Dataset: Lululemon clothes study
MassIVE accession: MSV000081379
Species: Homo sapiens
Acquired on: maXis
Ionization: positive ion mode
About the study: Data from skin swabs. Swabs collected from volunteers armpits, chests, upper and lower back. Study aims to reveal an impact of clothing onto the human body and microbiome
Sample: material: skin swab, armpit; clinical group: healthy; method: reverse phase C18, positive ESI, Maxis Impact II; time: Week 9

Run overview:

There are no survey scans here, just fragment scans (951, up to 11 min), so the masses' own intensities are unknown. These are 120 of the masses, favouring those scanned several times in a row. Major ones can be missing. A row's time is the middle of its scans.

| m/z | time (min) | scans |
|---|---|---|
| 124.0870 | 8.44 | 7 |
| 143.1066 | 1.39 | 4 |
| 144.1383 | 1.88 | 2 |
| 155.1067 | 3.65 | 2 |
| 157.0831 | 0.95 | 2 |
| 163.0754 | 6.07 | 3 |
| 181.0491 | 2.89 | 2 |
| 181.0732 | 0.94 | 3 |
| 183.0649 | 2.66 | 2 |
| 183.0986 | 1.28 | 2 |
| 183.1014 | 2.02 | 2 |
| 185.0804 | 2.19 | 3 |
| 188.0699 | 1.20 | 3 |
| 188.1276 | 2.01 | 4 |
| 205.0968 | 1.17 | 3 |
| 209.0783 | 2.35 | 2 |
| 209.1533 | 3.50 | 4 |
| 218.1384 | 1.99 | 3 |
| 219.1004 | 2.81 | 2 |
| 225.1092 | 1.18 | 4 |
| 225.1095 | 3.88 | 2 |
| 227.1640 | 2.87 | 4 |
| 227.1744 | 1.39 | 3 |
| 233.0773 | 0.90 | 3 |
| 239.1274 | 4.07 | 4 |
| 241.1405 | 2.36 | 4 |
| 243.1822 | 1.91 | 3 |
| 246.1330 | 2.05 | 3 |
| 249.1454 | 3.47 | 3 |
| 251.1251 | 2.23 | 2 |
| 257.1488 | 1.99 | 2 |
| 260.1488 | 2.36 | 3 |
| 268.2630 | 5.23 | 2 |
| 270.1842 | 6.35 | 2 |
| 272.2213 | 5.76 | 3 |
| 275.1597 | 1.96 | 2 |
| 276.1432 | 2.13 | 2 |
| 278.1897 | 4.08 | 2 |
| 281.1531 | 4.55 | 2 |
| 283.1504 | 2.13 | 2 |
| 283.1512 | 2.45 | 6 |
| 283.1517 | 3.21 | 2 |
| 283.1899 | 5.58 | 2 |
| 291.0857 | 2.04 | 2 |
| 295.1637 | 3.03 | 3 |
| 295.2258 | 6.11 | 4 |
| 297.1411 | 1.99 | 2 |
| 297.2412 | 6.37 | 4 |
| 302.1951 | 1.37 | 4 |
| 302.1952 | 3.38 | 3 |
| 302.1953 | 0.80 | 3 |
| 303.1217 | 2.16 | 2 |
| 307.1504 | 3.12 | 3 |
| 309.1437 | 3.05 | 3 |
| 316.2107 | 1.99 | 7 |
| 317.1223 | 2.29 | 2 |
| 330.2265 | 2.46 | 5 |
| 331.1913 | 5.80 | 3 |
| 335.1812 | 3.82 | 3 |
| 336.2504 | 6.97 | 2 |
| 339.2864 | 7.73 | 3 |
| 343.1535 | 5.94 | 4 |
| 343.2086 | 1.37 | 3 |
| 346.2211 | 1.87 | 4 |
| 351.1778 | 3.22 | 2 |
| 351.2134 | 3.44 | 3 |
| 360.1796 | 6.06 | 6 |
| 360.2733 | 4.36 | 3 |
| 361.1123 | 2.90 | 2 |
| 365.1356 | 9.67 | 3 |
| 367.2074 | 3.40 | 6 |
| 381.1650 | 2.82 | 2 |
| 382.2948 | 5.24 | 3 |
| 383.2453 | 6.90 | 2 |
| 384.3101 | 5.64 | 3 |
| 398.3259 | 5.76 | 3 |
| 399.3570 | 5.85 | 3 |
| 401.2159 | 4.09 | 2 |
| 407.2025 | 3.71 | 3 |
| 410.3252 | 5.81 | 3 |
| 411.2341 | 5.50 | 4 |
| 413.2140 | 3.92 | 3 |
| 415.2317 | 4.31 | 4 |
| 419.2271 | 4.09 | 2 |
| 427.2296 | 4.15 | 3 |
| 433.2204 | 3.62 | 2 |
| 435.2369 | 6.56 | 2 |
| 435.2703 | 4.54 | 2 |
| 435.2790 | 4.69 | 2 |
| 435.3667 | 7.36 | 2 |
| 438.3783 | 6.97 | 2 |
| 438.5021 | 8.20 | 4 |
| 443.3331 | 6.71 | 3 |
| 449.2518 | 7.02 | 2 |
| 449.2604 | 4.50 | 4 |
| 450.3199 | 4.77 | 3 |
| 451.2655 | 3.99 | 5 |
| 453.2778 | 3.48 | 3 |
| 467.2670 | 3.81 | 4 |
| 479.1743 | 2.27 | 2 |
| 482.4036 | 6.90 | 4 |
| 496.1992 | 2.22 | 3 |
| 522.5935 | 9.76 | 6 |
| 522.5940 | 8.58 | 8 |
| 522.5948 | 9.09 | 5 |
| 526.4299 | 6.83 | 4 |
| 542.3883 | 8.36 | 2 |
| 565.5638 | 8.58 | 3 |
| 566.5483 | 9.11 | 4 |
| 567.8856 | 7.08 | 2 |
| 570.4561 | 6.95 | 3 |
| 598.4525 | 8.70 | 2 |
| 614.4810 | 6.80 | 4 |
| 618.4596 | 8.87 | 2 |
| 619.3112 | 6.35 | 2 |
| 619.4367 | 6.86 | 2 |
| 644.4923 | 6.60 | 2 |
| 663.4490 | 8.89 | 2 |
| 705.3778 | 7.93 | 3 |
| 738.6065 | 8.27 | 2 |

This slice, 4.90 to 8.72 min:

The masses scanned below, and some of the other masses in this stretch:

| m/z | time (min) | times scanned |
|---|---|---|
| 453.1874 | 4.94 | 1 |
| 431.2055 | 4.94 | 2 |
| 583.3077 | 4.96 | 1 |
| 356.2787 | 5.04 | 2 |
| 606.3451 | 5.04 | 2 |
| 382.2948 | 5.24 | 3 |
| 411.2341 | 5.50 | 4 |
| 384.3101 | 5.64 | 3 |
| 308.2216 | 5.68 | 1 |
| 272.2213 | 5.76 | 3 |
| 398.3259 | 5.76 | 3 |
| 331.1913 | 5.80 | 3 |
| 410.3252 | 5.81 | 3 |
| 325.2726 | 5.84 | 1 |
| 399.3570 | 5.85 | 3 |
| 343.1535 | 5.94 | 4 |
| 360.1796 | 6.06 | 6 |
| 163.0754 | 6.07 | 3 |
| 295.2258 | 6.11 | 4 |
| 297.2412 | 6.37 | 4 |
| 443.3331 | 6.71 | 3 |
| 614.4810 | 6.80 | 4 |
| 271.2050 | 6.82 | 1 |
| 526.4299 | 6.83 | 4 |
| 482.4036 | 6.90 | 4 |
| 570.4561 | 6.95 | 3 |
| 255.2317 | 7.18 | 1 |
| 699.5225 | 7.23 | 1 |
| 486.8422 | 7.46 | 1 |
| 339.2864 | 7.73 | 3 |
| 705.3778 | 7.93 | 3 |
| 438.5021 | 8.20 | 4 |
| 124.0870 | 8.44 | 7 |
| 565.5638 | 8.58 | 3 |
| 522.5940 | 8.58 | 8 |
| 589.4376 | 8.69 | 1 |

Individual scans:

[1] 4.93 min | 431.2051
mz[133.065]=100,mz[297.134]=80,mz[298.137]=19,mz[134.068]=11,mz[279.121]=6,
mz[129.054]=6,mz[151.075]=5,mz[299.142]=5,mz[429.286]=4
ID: Best ion formula, uncertain: C24H31O7+. Estimated probability 0.67.
Peak assignments: 297.134 C15H21O6+; 279.121 C15H19O5+; 151.075 C9H11O2+; 133.065 C9H9O+; 129.054 C6H9O3+

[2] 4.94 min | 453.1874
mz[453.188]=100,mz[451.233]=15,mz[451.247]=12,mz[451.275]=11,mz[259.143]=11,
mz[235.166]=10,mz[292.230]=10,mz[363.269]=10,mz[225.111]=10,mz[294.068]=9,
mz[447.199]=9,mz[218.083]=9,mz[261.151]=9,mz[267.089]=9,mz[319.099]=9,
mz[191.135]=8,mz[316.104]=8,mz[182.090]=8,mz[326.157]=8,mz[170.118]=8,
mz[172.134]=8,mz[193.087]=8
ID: Composition C24H30NaO7+; not identified further. This ion alone may not settle the call.

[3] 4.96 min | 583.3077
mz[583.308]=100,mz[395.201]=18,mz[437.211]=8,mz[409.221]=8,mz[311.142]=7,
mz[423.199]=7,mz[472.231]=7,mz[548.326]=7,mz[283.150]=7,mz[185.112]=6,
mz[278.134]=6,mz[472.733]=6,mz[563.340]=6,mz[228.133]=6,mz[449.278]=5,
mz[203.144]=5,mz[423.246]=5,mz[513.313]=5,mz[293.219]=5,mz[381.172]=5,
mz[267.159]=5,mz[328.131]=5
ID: Best ion formula, uncertain: C28H48NaO11+.
Peak assignments: 583.308 C28H48NaO11+ (precursor); 437.211 C21H34NaO8+; 423.199 C20H32NaO8+; 395.201 C19H32NaO7+; 203.144 C14H19O+

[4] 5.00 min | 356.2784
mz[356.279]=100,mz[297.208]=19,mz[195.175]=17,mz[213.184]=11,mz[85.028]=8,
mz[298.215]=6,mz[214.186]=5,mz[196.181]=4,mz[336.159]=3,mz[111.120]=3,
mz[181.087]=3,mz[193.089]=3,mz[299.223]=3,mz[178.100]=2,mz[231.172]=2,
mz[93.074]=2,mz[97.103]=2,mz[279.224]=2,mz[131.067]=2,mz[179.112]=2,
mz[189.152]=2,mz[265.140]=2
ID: Level 3: CAR 13:1 | C20H37NO4 | [M+H]+. The chain is known only by its carbons and double bonds.
Peak assignments: 356.279 C20H38NO4+ (precursor); 299.223 C17H31O4+ (loss of C3H7N); 297.208 C17H29O4+ (loss of C3H9N); 213.184 C13H25O2+; 195.175 C13H23O+; 181.087 C10H13O3+; 97.103 C7H13+; 85.028 C4H5O2+

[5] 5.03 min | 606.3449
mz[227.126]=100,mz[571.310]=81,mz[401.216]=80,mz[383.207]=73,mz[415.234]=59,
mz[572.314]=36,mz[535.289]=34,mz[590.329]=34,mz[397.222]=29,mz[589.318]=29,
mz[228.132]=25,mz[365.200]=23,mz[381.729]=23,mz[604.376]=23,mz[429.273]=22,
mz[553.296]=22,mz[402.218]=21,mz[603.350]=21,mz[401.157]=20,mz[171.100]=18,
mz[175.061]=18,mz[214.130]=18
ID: Composition C29H52NO12+; not identified further. Estimated probability 0.98. Likely class: Glycerolipids.
Peak assignments: 589.318 C29H49O12+ (loss of NH3); 571.310 C29H47O11+ (loss of H2O + NH3); 553.296 C29H45O10+ (loss of 2 H2O + NH3); 535.289 C29H43O9+; 415.234 C21H35O8+; 401.216 C20H33O8+; 397.222 C21H33O7+; 383.207 C20H31O7+; 227.126 C12H19O4+; 175.061 C7H11O5+; 171.100 C9H15O3+

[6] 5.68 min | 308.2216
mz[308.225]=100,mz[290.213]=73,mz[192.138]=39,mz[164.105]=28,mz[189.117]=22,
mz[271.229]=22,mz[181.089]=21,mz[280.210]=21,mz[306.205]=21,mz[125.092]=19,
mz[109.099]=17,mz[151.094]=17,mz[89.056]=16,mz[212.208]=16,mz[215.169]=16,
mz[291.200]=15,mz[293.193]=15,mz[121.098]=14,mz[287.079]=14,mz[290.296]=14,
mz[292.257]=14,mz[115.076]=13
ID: Best ion formula, uncertain: C18H30NO3+.

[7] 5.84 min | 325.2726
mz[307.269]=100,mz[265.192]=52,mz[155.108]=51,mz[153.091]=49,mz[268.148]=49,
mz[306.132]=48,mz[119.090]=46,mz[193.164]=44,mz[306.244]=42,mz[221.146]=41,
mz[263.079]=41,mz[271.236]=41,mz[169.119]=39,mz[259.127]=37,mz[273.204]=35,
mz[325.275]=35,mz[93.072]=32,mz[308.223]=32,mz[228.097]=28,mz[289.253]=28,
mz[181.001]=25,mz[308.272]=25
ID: Neutral losses: 2 H2O to 289.253. By mass alone: 93.072 C7H9+.

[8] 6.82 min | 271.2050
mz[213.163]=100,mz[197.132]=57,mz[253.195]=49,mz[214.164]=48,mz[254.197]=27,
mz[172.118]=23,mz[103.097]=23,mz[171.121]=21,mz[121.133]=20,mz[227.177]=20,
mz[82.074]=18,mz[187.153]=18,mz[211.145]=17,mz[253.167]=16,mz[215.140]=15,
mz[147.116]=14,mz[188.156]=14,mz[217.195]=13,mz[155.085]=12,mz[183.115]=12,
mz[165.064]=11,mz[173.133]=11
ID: Composition C19H27O+; not identified further. Estimated probability 0.93.
Peak assignments: 253.195 C19H25+ (loss of H2O); 227.177 C17H23+ (loss of C2H4O); 217.195 C16H25+ (loss of C3H2O); 213.163 C16H21+ (loss of C3H6O); 197.132 C15H17+ (loss of C4H10O); 183.115 C14H15+ (loss of C5H12O); 173.133 C13H17+ (loss of C6H10O); 155.085 C12H11+; 147.116 C11H15+

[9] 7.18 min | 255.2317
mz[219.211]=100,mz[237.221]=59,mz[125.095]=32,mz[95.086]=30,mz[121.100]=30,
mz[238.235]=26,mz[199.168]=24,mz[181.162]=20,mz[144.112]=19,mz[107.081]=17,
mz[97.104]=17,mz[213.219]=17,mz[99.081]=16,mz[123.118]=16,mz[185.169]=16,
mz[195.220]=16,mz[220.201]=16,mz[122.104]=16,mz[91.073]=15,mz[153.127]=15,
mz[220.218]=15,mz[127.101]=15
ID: Composition C16H31O2+; not identified further. Estimated probability 0.99.
Peak assignments: 237.221 C16H29O+ (loss of H2O); 219.211 C16H27+ (loss of 2 H2O); 213.219 C14H29O+ (loss of C2H2O); 199.168 C12H23O2+ (loss of C4H8); 153.127 C10H17O+; 125.095 C8H13O+; 123.118 C9H15+; 121.100 C9H13+; 99.081 C6H11O+; 95.086 C7H11+

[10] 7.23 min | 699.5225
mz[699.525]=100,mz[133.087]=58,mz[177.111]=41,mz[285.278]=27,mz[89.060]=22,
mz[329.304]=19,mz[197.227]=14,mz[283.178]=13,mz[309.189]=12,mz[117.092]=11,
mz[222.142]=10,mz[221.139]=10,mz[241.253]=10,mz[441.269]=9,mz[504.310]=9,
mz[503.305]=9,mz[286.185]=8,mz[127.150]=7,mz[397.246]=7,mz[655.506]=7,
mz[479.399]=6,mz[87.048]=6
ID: C36H75O12+; most likely C36H74O12 as [M+H]+. No structure assigned. Estimated probability 0.91.
Peak assignments: 699.525 C36H75O12+ (precursor); 655.506 C34H71O11+ (loss of C2H4O); 503.305 C22H47O12+; 479.399 C26H55O7+; 441.269 C20H41O10+; 397.246 C18H37O9+; 329.304 C20H41O3+; 309.189 C14H29O7+; 285.278 C18H37O2+; 283.178 C12H27O7+; 241.253 C16H33O+; 221.139 C10H21O5+; 197.227 C14H29+; 177.111 C8H17O4+; 133.087 C6H13O3+; 117.092 C6H13O2+; 89.060 C4H9O2+
Structure candidates for C36H74O12 [M+H]+, most likely first: CCCCCCCCCCCCCCOCCOCCOCCOCCOCCOCCOCCOCCOCCOCCOCCO: 0.47; other: 0.53

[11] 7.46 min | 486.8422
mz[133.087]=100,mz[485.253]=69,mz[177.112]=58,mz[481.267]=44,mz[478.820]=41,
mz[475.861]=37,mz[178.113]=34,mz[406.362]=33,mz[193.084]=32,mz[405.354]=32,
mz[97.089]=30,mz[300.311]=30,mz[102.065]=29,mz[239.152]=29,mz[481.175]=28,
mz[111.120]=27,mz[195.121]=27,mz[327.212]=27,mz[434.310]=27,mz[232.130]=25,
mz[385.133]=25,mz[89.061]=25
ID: By mass alone: 89.061 C4H9O2+. Often a marker: 89.061 (polyethylene glycol unit); isomers are possible.

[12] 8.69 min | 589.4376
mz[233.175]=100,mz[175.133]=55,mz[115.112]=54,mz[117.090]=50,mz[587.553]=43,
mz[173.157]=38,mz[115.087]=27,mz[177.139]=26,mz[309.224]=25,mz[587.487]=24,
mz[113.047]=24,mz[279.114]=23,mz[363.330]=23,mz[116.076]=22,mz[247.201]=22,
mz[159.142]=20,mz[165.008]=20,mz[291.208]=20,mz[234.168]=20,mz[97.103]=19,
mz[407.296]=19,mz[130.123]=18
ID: By mass alone: 115.087 C5H11N2O+, 97.103 C7H13+.

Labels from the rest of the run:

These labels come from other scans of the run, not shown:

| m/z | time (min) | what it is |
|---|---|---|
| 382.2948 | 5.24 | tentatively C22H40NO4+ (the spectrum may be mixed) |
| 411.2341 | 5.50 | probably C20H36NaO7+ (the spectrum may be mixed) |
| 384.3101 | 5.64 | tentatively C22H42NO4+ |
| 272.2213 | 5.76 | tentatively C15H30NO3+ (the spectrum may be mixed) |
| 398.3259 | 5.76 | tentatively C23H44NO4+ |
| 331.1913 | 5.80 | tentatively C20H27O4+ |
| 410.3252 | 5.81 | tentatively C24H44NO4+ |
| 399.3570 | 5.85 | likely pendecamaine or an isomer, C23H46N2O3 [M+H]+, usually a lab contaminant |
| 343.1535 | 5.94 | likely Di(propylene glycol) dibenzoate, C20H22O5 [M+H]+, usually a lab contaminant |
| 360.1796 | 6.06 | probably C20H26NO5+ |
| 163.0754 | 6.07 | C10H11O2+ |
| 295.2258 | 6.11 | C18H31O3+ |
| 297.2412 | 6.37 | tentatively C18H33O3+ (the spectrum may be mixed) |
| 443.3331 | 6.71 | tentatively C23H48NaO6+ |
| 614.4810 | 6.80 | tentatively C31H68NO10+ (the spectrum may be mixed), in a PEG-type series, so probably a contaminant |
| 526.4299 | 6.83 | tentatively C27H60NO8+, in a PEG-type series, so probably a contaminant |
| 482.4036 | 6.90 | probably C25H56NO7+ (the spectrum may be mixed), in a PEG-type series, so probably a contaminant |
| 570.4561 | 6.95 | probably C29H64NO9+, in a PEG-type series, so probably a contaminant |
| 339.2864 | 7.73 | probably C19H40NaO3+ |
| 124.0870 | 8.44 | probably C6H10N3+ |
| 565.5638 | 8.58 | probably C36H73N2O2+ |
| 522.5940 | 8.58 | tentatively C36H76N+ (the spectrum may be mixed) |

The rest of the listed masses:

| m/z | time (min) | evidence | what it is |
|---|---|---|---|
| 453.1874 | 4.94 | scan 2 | probably C24H30NaO7+ |
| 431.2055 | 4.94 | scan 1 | tentatively C24H31O7+ |
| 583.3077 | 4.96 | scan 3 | tentatively C28H48NaO11+ |
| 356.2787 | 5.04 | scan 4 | CAR 13:1, C20H37NO4 [M+H]+ |
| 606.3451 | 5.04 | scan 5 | C29H52NO12+ |
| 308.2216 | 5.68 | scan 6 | tentatively C18H30NO3+ |
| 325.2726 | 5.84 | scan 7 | unlabelled |
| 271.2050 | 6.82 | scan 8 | C19H27O+ |
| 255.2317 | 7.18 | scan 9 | C16H31O2+ |
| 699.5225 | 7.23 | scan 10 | probably C36H74O12 [M+H]+ |
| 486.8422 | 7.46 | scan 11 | unlabelled |
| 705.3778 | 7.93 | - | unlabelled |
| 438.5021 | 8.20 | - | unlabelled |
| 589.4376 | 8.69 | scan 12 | unlabelled |